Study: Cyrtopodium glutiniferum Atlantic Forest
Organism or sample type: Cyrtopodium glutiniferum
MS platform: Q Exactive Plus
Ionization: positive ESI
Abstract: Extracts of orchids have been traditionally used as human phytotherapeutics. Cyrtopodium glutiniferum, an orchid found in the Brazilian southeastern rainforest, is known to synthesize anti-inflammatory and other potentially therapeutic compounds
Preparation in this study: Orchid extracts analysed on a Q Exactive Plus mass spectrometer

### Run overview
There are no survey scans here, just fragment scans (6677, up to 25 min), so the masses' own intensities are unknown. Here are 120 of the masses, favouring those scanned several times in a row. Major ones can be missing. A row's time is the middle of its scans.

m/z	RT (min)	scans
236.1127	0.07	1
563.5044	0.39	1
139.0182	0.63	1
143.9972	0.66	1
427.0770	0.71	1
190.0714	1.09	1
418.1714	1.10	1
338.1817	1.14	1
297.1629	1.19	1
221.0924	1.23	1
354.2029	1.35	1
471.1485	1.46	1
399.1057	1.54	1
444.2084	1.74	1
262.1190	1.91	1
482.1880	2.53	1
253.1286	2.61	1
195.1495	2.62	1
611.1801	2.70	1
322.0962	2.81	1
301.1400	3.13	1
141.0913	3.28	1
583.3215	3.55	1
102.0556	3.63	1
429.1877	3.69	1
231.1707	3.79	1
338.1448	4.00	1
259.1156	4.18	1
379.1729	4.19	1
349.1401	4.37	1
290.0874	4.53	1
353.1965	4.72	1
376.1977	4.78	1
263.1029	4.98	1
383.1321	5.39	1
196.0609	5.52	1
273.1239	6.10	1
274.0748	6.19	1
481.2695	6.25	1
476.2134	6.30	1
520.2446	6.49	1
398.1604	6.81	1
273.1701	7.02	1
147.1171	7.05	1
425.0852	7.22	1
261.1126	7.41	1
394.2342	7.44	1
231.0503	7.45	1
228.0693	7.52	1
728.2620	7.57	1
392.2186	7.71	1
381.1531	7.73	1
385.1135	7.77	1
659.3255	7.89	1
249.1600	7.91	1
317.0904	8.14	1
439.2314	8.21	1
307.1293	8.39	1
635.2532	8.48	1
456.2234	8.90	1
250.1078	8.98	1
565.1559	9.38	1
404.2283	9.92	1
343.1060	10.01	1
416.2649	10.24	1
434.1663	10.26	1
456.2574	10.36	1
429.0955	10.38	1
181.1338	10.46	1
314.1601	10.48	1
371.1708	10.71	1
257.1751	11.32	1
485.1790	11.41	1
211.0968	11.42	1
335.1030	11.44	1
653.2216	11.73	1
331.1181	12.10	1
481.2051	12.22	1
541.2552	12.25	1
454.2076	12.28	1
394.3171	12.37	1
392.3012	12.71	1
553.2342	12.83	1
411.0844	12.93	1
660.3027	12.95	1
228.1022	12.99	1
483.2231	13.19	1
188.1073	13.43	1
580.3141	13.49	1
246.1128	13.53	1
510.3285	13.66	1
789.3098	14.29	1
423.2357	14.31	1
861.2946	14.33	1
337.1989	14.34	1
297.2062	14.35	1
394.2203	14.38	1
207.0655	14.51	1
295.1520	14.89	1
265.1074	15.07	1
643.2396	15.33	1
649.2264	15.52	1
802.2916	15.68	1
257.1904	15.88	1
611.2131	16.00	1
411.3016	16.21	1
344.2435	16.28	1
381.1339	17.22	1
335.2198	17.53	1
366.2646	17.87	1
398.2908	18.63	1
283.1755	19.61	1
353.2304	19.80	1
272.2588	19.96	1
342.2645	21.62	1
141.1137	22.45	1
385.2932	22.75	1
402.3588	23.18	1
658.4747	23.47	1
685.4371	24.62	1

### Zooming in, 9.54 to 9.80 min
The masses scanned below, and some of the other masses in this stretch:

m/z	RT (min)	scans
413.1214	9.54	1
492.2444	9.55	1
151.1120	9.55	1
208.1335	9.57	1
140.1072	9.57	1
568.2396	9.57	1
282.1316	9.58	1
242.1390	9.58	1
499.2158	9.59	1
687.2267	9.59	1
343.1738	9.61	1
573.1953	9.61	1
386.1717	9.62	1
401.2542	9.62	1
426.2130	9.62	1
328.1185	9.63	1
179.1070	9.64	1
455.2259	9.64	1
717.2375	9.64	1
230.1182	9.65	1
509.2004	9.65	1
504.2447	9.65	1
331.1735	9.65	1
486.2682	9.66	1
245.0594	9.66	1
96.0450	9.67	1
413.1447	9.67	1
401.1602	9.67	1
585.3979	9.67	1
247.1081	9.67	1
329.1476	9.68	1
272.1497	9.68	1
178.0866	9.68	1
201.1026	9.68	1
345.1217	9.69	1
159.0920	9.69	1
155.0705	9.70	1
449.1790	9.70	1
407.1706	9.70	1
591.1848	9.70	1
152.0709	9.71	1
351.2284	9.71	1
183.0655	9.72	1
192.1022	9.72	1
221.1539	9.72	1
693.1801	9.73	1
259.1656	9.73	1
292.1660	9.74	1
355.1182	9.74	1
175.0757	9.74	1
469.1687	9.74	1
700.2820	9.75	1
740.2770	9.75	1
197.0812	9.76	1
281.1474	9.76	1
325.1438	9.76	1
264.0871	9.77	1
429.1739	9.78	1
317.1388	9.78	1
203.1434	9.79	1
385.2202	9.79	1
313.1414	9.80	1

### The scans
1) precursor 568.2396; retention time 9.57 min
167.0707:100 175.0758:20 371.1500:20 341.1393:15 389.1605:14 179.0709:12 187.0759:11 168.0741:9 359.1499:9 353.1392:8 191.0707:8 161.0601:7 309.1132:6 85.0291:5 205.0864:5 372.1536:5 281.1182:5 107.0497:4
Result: Tentatively Scorzonoside, COc1cc(C2Oc3c(OC)cc(C=CCO)cc3C2CO)cc(OC)c1OC1OC(CO)C(O)C(O)C1O or a related isomer (C27H34O12, [M+NH4]+). Estimated probability 0.52. Likely class: 2-arylbenzofuran flavonoids.
Peaks:
  85.0291 = C4H5O2+
  107.0497 = C7H7O+
  161.0601 = C10H9O2+
  167.0707 = C9H11O3+
  175.0758 = C11H11O2+
  179.0709 = C10H11O3+
  187.0759 = C12H11O2+
  191.0707 = C11H11O3+
  205.0864 = C12H13O3+
  281.1182 = C18H17O3+
  309.1132 = C19H17O4+
  341.1393 = C20H21O5+
  359.1499 = C20H23O6+
  371.1500 = C21H23O6+
  389.1605 = C21H25O7+
Chance of each structure for C27H34O12 [M+NH4]+:
  Scorzonoside, COc1cc(C2Oc3c(OC)cc(C=CCO)cc3C2CO)cc(OC)c1OC1OC(CO)C(O)C(O)C1O: 0.13
  COc1cc(C2Oc3c(OC)cc(C=CCO)cc3C2COC2OC(CO)C(O)C(O)C2O)cc(OC)c1O: 0.04
  other: 0.83

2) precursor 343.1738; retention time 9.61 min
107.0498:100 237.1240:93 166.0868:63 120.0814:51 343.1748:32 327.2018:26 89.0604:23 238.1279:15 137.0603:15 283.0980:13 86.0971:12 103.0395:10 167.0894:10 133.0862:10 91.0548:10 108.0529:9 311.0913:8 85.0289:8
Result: Small ions: 133.0862 C6H13O3+, 120.0814 C8H10N+, 107.0498 C7H7O+, 103.0395 C4H7O3+, 91.0548 C7H7+, 89.0604 C4H9O2+, 86.0971 C5H12N+, 85.0289 C4H5O2+. Formula: undetermined. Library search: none.

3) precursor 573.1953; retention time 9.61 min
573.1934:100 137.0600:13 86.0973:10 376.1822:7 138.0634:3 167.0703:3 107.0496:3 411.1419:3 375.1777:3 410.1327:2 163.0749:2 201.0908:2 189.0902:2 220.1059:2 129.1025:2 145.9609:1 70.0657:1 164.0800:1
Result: Comes out with scan 1, and the two masses fit one molecule, C27H34O12, as [M+NH4]+ there and [M+Na]+ here. Without that clue: Small ions: 129.1025 C6H13N2O+, 107.0496 C7H7O+, 86.0973 C5H12N+, 70.0657 C4H8N+. Formula: undetermined. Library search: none.

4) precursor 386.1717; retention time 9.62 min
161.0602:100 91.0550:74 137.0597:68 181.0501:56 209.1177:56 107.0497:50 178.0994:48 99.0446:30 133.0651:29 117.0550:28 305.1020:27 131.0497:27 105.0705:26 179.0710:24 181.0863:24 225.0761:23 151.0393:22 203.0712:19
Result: Small ions: 133.0651 C9H9O+, 117.0550 C5H9O3+, 107.0497 C7H7O+, 105.0705 C8H9+, 99.0446 C5H7O2+, 91.0550 C7H7+. Formula: undetermined. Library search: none.

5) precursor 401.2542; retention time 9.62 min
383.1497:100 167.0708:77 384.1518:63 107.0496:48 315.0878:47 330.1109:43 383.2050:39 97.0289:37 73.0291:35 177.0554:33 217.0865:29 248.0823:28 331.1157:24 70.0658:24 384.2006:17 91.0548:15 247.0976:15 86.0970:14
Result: Small ions: 107.0496 C7H7O+, 97.0289 C5H5O2+, 91.0548 C7H7+, 86.0970 C5H12N+, 73.0291 C3H5O2+, 70.0658 C4H8N+. Formula: undetermined. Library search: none.

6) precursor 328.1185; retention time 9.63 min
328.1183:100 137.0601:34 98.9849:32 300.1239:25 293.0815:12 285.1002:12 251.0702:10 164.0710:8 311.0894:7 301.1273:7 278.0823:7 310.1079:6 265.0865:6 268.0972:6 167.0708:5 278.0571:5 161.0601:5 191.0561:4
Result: Ion formula probably C18H18NO5+. Estimated probability 0.82.
Peaks:
  137.0601 = C8H9O2+
  161.0601 = C10H9O2+
  164.0710 = C9H10NO2+
  167.0708 = C9H11O3+
  265.0865 = C17H13O3+
  278.0823 = C17H12NO3+
  285.1002 = C16H15NO4+•
  293.0815 = C18H13O4+
  300.1239 = C17H18NO4+
  328.1183 = C18H18NO5+ precursor

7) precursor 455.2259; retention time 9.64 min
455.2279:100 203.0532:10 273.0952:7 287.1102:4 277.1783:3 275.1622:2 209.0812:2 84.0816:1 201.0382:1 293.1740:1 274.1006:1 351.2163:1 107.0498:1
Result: Precursor loses C6H10O5 to 293.1740, C6H12O6 to 275.1622. Small ions: 84.0816 C5H10N+. Formula: undetermined. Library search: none.

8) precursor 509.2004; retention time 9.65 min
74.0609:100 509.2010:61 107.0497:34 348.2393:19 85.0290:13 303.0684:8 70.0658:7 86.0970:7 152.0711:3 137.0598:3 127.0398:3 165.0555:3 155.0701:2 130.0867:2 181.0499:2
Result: Small ions: 107.0497 C7H7O+, 86.0970 C5H12N+, 85.0290 C4H5O2+, 74.0609 C3H8NO+, 70.0658 C4H8N+. Formula: undetermined. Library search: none.

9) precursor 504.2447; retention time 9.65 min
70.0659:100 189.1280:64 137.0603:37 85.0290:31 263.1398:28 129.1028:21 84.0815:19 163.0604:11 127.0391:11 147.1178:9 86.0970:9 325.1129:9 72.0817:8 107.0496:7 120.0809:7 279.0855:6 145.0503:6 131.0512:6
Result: Small ions: 147.1178 C11H15+, 145.0503 C6H9O4+, 129.1028 C6H13N2O+, 120.0809 C8H10N+, 107.0496 C7H7O+, 86.0970 C5H12N+, 85.0290 C4H5O2+, 84.0815 C5H10N+, 70.0659 C4H8N+. Formula: undetermined. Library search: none.

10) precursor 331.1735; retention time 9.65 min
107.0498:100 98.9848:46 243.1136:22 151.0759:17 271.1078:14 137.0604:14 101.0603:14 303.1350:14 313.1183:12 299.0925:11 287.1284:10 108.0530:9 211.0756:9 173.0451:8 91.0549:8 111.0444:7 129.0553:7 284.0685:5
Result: Small ions: 129.0553 C6H9O3+, 111.0444 C6H7O2+, 107.0498 C7H7O+, 101.0603 C5H9O2+, 91.0549 C7H7+. Ranked ion formulas (unconfirmed): C14H28NaO7+, score 0.09. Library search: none.

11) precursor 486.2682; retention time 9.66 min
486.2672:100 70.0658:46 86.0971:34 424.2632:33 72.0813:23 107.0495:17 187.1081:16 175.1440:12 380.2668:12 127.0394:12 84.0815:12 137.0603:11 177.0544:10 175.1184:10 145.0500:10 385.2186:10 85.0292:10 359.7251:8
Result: Small ions: 127.0394 C6H7O3+, 107.0495 C7H7O+, 86.0971 C5H12N+, 85.0292 C4H5O2+, 84.0815 C5H10N+, 72.0813 C4H10N+, 70.0658 C4H8N+. Formula: undetermined. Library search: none.

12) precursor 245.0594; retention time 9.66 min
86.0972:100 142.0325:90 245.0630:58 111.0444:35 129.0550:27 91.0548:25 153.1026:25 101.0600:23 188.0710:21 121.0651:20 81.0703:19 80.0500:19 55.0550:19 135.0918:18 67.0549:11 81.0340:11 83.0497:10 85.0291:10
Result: Ion formula probably C9H13N2O4S+. Estimated probability 0.54.
Peaks:
  55.0550 = C4H7+
  67.0549 = C5H7+
  80.0500 = C5H6N+
  81.0340 = C5H5O+
  81.0703 = C6H9+
  83.0497 = C5H7O+
  85.0291 = C4H5O2+
  91.0548 = C7H7+
  101.0600 = C5H9O2+
  111.0444 = C6H7O2+
  121.0651 = C8H9O+
  129.0550 = C6H9O3+
  135.0918 = C8H11N2+
  142.0325 = C6H8NOS+
  153.1026 = C8H13N2O+
  245.0630 = C9H13N2O4S+ precursor

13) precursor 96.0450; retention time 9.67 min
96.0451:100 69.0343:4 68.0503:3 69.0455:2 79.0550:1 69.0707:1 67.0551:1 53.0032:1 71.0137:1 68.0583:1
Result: Precursor loses HCN to 69.0343, CO to 68.0503. Small ions: 69.0343 C4H5O+, 68.0503 C4H6N+. Formula: undetermined. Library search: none.

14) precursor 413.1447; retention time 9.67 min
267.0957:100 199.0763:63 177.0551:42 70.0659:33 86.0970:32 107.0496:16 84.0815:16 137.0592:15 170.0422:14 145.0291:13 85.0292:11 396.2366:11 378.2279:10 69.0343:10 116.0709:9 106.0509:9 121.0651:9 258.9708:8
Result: Small ions: 121.0651 C8H9O+, 116.0709 C5H10NO2+, 107.0496 C7H7O+, 106.0509 C3H8NO3+, 86.0970 C5H12N+, 85.0292 C4H5O2+, 84.0815 C5H10N+, 70.0659 C4H8N+, 69.0343 C4H5O+. Formula: undetermined. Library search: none.

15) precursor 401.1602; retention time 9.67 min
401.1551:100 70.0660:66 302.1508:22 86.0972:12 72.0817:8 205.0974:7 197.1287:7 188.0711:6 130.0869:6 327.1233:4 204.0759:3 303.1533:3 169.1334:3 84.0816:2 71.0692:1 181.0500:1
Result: Small ions: 130.0869 C6H12NO2+, 86.0972 C5H12N+, 72.0817 C4H10N+, 70.0660 C4H8N+. Formula: undetermined. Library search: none.

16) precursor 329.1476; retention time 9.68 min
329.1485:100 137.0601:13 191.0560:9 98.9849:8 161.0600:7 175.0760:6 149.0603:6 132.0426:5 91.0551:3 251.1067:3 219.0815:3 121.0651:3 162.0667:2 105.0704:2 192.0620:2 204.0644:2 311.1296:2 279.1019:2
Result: Ion C16H22N2NaO4+, likely [M+Na]+ of C16H22N2O4; structure open. Estimated probability 0.86. Likely class: Carboxylic acids and derivatives. This ion alone may not settle the call.
Peaks:
  91.0551 = C7H7+
  105.0704 = C8H9+
  121.0651 = C8H9O+
  132.0426 = C6H7NNaO+
  137.0601 = C8H9O2+
  149.0603 = C9H9O2+
  161.0600 = C10H9O2+
  175.0760 = C11H11O2+
  191.0560 = C8H10NNaO3+•
  204.0644 = C9H11NNaO3+
  329.1485 = C16H22N2NaO4+ precursor

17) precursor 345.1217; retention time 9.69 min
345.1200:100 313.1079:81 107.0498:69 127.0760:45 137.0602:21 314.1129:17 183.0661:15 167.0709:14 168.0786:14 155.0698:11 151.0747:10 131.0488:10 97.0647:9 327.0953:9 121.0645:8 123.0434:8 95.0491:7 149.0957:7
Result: Appears at about the same time as scan 16, and together they fit one molecule, C16H22N2O4, as [M+Na]+ there and [M+K]+ here. From this scan alone: Small ions: 127.0760 C7H11O2+, 107.0498 C7H7O+. Formula: undetermined. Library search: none.

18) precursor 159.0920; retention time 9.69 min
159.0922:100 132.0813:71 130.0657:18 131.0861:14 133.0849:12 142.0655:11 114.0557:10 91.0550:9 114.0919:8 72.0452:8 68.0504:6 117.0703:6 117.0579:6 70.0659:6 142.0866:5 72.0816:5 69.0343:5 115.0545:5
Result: Ion C10H11N2+, likely [M+H]+ of C10H10N2; structure open. Estimated probability 0.85.
Peaks:
  68.0504 = C4H6N+
  70.0659 = C4H8N+
  91.0550 = C7H7+
  115.0545 = C9H7+
  117.0703 = C9H9+
  130.0657 = C9H8N+
  132.0813 = C9H10N+
  142.0655 = C10H8N+
  159.0922 = C10H11N2+ precursor

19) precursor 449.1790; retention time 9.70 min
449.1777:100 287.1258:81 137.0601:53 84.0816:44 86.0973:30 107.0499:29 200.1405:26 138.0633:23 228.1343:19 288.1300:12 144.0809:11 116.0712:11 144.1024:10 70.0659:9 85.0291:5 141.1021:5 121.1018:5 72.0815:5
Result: Precursor loses C6H10O5 to 287.1258. Small ions: 144.1024 C7H14NO2+, 121.1018 C9H13+, 116.0712 C5H10NO2+, 107.0499 C7H7O+, 86.0973 C5H12N+, 85.0291 C4H5O2+, 84.0816 C5H10N+, 72.0815 C4H10N+, 70.0659 C4H8N+. Formula: undetermined. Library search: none.

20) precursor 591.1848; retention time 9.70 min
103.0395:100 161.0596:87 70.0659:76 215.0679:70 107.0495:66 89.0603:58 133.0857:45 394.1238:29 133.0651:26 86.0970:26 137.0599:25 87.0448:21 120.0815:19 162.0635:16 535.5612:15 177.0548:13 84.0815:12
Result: Small ions: 133.0651 C9H9O+, 120.0815 C8H10N+, 107.0495 C7H7O+, 103.0395 C4H7O3+, 89.0603 C4H9O2+, 87.0448 C4H7O2+, 86.0970 C5H12N+, 84.0815 C5H10N+, 70.0659 C4H8N+. Formula: undetermined. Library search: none.

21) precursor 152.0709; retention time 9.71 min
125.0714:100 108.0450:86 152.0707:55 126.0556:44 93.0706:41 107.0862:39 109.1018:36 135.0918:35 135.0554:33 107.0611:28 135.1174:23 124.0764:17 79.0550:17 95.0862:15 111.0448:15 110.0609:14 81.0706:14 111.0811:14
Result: The ion is C8H10NO2+.

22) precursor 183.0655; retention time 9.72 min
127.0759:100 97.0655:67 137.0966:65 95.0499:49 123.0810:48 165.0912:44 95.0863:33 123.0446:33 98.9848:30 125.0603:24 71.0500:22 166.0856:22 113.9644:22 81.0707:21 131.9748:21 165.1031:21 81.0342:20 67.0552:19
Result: Ion C9H11O4+, likely [M+H]+ of C9H10O4; structure open. Estimated probability 0.78.
Peaks:
  67.0552 = C5H7+
  71.0500 = C4H7O+
  81.0342 = C5H5O+
  81.0707 = C6H9+
  95.0499 = C6H7O+
  95.0863 = C7H11+
  97.0655 = C6H9O+
  123.0446 = C7H7O2+
  125.0603 = C7H9O2+
  127.0759 = C7H11O2+

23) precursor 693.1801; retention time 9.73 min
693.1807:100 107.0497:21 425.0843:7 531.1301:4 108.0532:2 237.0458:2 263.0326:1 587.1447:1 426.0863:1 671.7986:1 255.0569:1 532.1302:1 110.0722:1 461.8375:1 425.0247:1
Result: Precursor loses C6H10O5 to 531.1301. Small ions: 107.0497 C7H7O+. Formula: undetermined. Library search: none.

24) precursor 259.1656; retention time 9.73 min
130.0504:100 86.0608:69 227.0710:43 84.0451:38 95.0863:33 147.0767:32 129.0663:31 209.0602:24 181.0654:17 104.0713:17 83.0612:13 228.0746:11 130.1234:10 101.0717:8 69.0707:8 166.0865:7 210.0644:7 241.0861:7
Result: [M+H]+ of C12H22N2O4; probably Gln-C7:0, CCCCCCC(=O)NC(CCC(N)=O)C(=O)O or a near isomer. Estimated probability 0.76. Likely class: Carboxylic acids and derivatives.
Peaks:
  69.0707 = C5H9+
  83.0612 = C4H7N2+
  84.0451 = C4H6NO+
  86.0608 = C4H8NO+
  95.0863 = C7H11+
  101.0717 = C4H9N2O+
  104.0713 = C4H10NO2+
  129.0663 = C5H9N2O2+
  130.0504 = C5H8NO3+
  130.1234 = C7H16NO+
  147.0767 = C5H11N2O3+
  166.0865 = C9H12NO2+
Chance of each structure for C12H22N2O4 [M+H]+:
  4-methylhexanoylglutamine, CCC(C)CCC(=O)NC(CCC(N)=O)C(=O)O: 0.05
  Gln-C7:0, CCCCCCC(=O)NC(CCC(N)=O)C(=O)O: 0.05
  other: 0.90

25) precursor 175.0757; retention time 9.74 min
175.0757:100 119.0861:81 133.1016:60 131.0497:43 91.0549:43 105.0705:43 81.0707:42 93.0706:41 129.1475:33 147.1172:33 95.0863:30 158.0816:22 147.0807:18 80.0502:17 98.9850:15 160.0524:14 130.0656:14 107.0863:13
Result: Precursor loses CO to 147.0807. Small ions: 147.0807 C10H11O+, 130.0656 C9H8N+, 119.0861 C9H11+, 107.0863 C8H11+, 105.0705 C8H9+, 95.0863 C7H11+, 93.0706 C7H9+, 91.0549 C7H7+, 81.0707 C6H9+, 80.0502 C5H6N+. Formula: undetermined. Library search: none.

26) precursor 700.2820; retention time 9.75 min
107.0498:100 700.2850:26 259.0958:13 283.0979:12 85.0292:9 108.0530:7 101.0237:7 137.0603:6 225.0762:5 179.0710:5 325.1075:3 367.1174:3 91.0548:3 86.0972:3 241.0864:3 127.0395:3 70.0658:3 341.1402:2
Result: Ion formula probably C32H46NO16+. Estimated probability 0.64.
Peaks:
  85.0292 = C4H5O2+
  101.0237 = C4H5O3+
  107.0498 = C7H7O+
  137.0603 = C8H9O2+
  179.0710 = C10H11O3+
  225.0762 = C11H13O5+
  283.0979 = C17H15O4+
  700.2850 = C32H46NO16+ precursor

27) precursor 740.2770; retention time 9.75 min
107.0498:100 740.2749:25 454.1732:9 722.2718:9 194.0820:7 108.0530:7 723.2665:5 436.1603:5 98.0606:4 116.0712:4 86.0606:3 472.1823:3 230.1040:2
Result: Ion formula probably C34H46NO17+. Estimated probability 0.65.
Peaks:
  98.0606 = C5H8NO+
  107.0498 = C7H7O+
  116.0712 = C5H10NO2+
  194.0820 = C10H12NO3+
  454.1732 = C21H28NO10+
  722.2718 = C34H44NO16+
  740.2749 = C34H46NO17+ precursor

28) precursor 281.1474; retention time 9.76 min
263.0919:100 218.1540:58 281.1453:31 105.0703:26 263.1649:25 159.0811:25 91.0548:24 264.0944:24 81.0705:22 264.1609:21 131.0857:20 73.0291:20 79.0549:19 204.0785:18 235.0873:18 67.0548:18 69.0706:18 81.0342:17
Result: Comes out with scan 24, and the two masses fit one molecule, C12H22N2O4, as [M+H]+ there and [M+Na]+ here. That would make the ion C12H22N2NaO4+.

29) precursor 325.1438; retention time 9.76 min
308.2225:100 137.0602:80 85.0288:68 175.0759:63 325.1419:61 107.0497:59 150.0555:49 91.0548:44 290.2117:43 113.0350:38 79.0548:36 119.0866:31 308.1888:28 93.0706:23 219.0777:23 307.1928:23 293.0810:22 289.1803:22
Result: Small ions: 119.0866 C9H11+, 113.0350 C4H5N2O2+, 107.0497 C7H7O+, 93.0706 C7H9+, 91.0548 C7H7+, 85.0288 C4H5O2+, 79.0548 C6H7+. Formula: undetermined. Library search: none.

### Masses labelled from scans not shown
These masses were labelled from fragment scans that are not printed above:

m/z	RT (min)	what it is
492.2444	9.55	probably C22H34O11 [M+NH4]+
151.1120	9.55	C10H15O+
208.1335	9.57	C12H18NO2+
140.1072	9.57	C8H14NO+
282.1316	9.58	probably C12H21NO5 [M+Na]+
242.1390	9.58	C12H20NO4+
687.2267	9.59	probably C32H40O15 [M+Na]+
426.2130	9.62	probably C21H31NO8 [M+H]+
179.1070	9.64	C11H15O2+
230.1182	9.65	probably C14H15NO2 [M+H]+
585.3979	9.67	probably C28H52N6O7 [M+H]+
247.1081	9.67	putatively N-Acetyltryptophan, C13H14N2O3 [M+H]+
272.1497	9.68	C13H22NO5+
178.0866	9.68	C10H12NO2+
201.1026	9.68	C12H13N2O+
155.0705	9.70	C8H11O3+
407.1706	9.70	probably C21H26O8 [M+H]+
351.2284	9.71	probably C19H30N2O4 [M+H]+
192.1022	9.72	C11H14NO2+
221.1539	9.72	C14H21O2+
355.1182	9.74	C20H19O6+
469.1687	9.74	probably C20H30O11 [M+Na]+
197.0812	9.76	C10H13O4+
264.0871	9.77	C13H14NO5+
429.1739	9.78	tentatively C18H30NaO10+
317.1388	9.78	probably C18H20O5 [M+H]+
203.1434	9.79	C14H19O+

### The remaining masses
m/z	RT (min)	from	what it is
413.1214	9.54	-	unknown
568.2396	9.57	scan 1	tentatively Scorzonoside or an isomer, C27H34O12 [M+NH4]+
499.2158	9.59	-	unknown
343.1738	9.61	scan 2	unknown
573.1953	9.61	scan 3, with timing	probably [M+Na]+ of the molecule that gives 568.2396 (tentatively Scorzonoside or an isomer)
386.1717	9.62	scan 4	unknown
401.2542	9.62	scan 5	unknown
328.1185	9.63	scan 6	tentatively C18H18NO5+
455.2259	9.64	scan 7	unknown
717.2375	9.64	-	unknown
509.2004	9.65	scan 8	unknown
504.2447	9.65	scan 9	unknown
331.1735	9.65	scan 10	unknown
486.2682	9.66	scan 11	unknown
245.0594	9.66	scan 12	tentatively C9H13N2O4S+
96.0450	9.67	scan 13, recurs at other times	unknown (perhaps background, or a peak's tail)
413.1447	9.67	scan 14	unknown
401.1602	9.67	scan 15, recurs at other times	unknown (perhaps background, or a peak's tail)
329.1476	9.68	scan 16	probably C16H22N2O4 [M+Na]+
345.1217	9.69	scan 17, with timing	probably [M+K]+ of the molecule that gives 329.1476 (C16H22N2O4)
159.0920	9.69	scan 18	probably C10H10N2 [M+H]+
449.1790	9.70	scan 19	unknown
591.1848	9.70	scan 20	unknown
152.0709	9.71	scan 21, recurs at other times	probably C8H10NO2+ (perhaps background, or a peak's tail)
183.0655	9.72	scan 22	probably C9H10O4 [M+H]+
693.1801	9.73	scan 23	unknown
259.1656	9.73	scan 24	likely Gln-C7:0 or an isomer, C12H22N2O4 [M+H]+
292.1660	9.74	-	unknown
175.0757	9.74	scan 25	unknown
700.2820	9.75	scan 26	tentatively C32H46NO16+
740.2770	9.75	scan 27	tentatively C34H46NO17+
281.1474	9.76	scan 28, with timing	probably [M+Na]+ of the molecule that gives 259.1656 (likely Gln-C7:0 or an isomer)
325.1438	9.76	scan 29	unknown
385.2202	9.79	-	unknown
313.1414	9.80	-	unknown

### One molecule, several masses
- At 9.57 min, 2 masses probably come from one molecule, tentatively Scorzonoside or an isomer (C27H34O12): 568.2396 [M+NH4]+ and 573.1953 [M+Na]+.
- At 9.68 min, 2 masses probably come from one molecule, C16H22N2O4: 329.1476 [M+Na]+ and 345.1217 [M+K]+.
- At 9.73 min, 2 masses probably come from one molecule, likely Gln-C7:0 or an isomer (C12H22N2O4): 259.1656 [M+H]+ and 281.1474 [M+Na]+.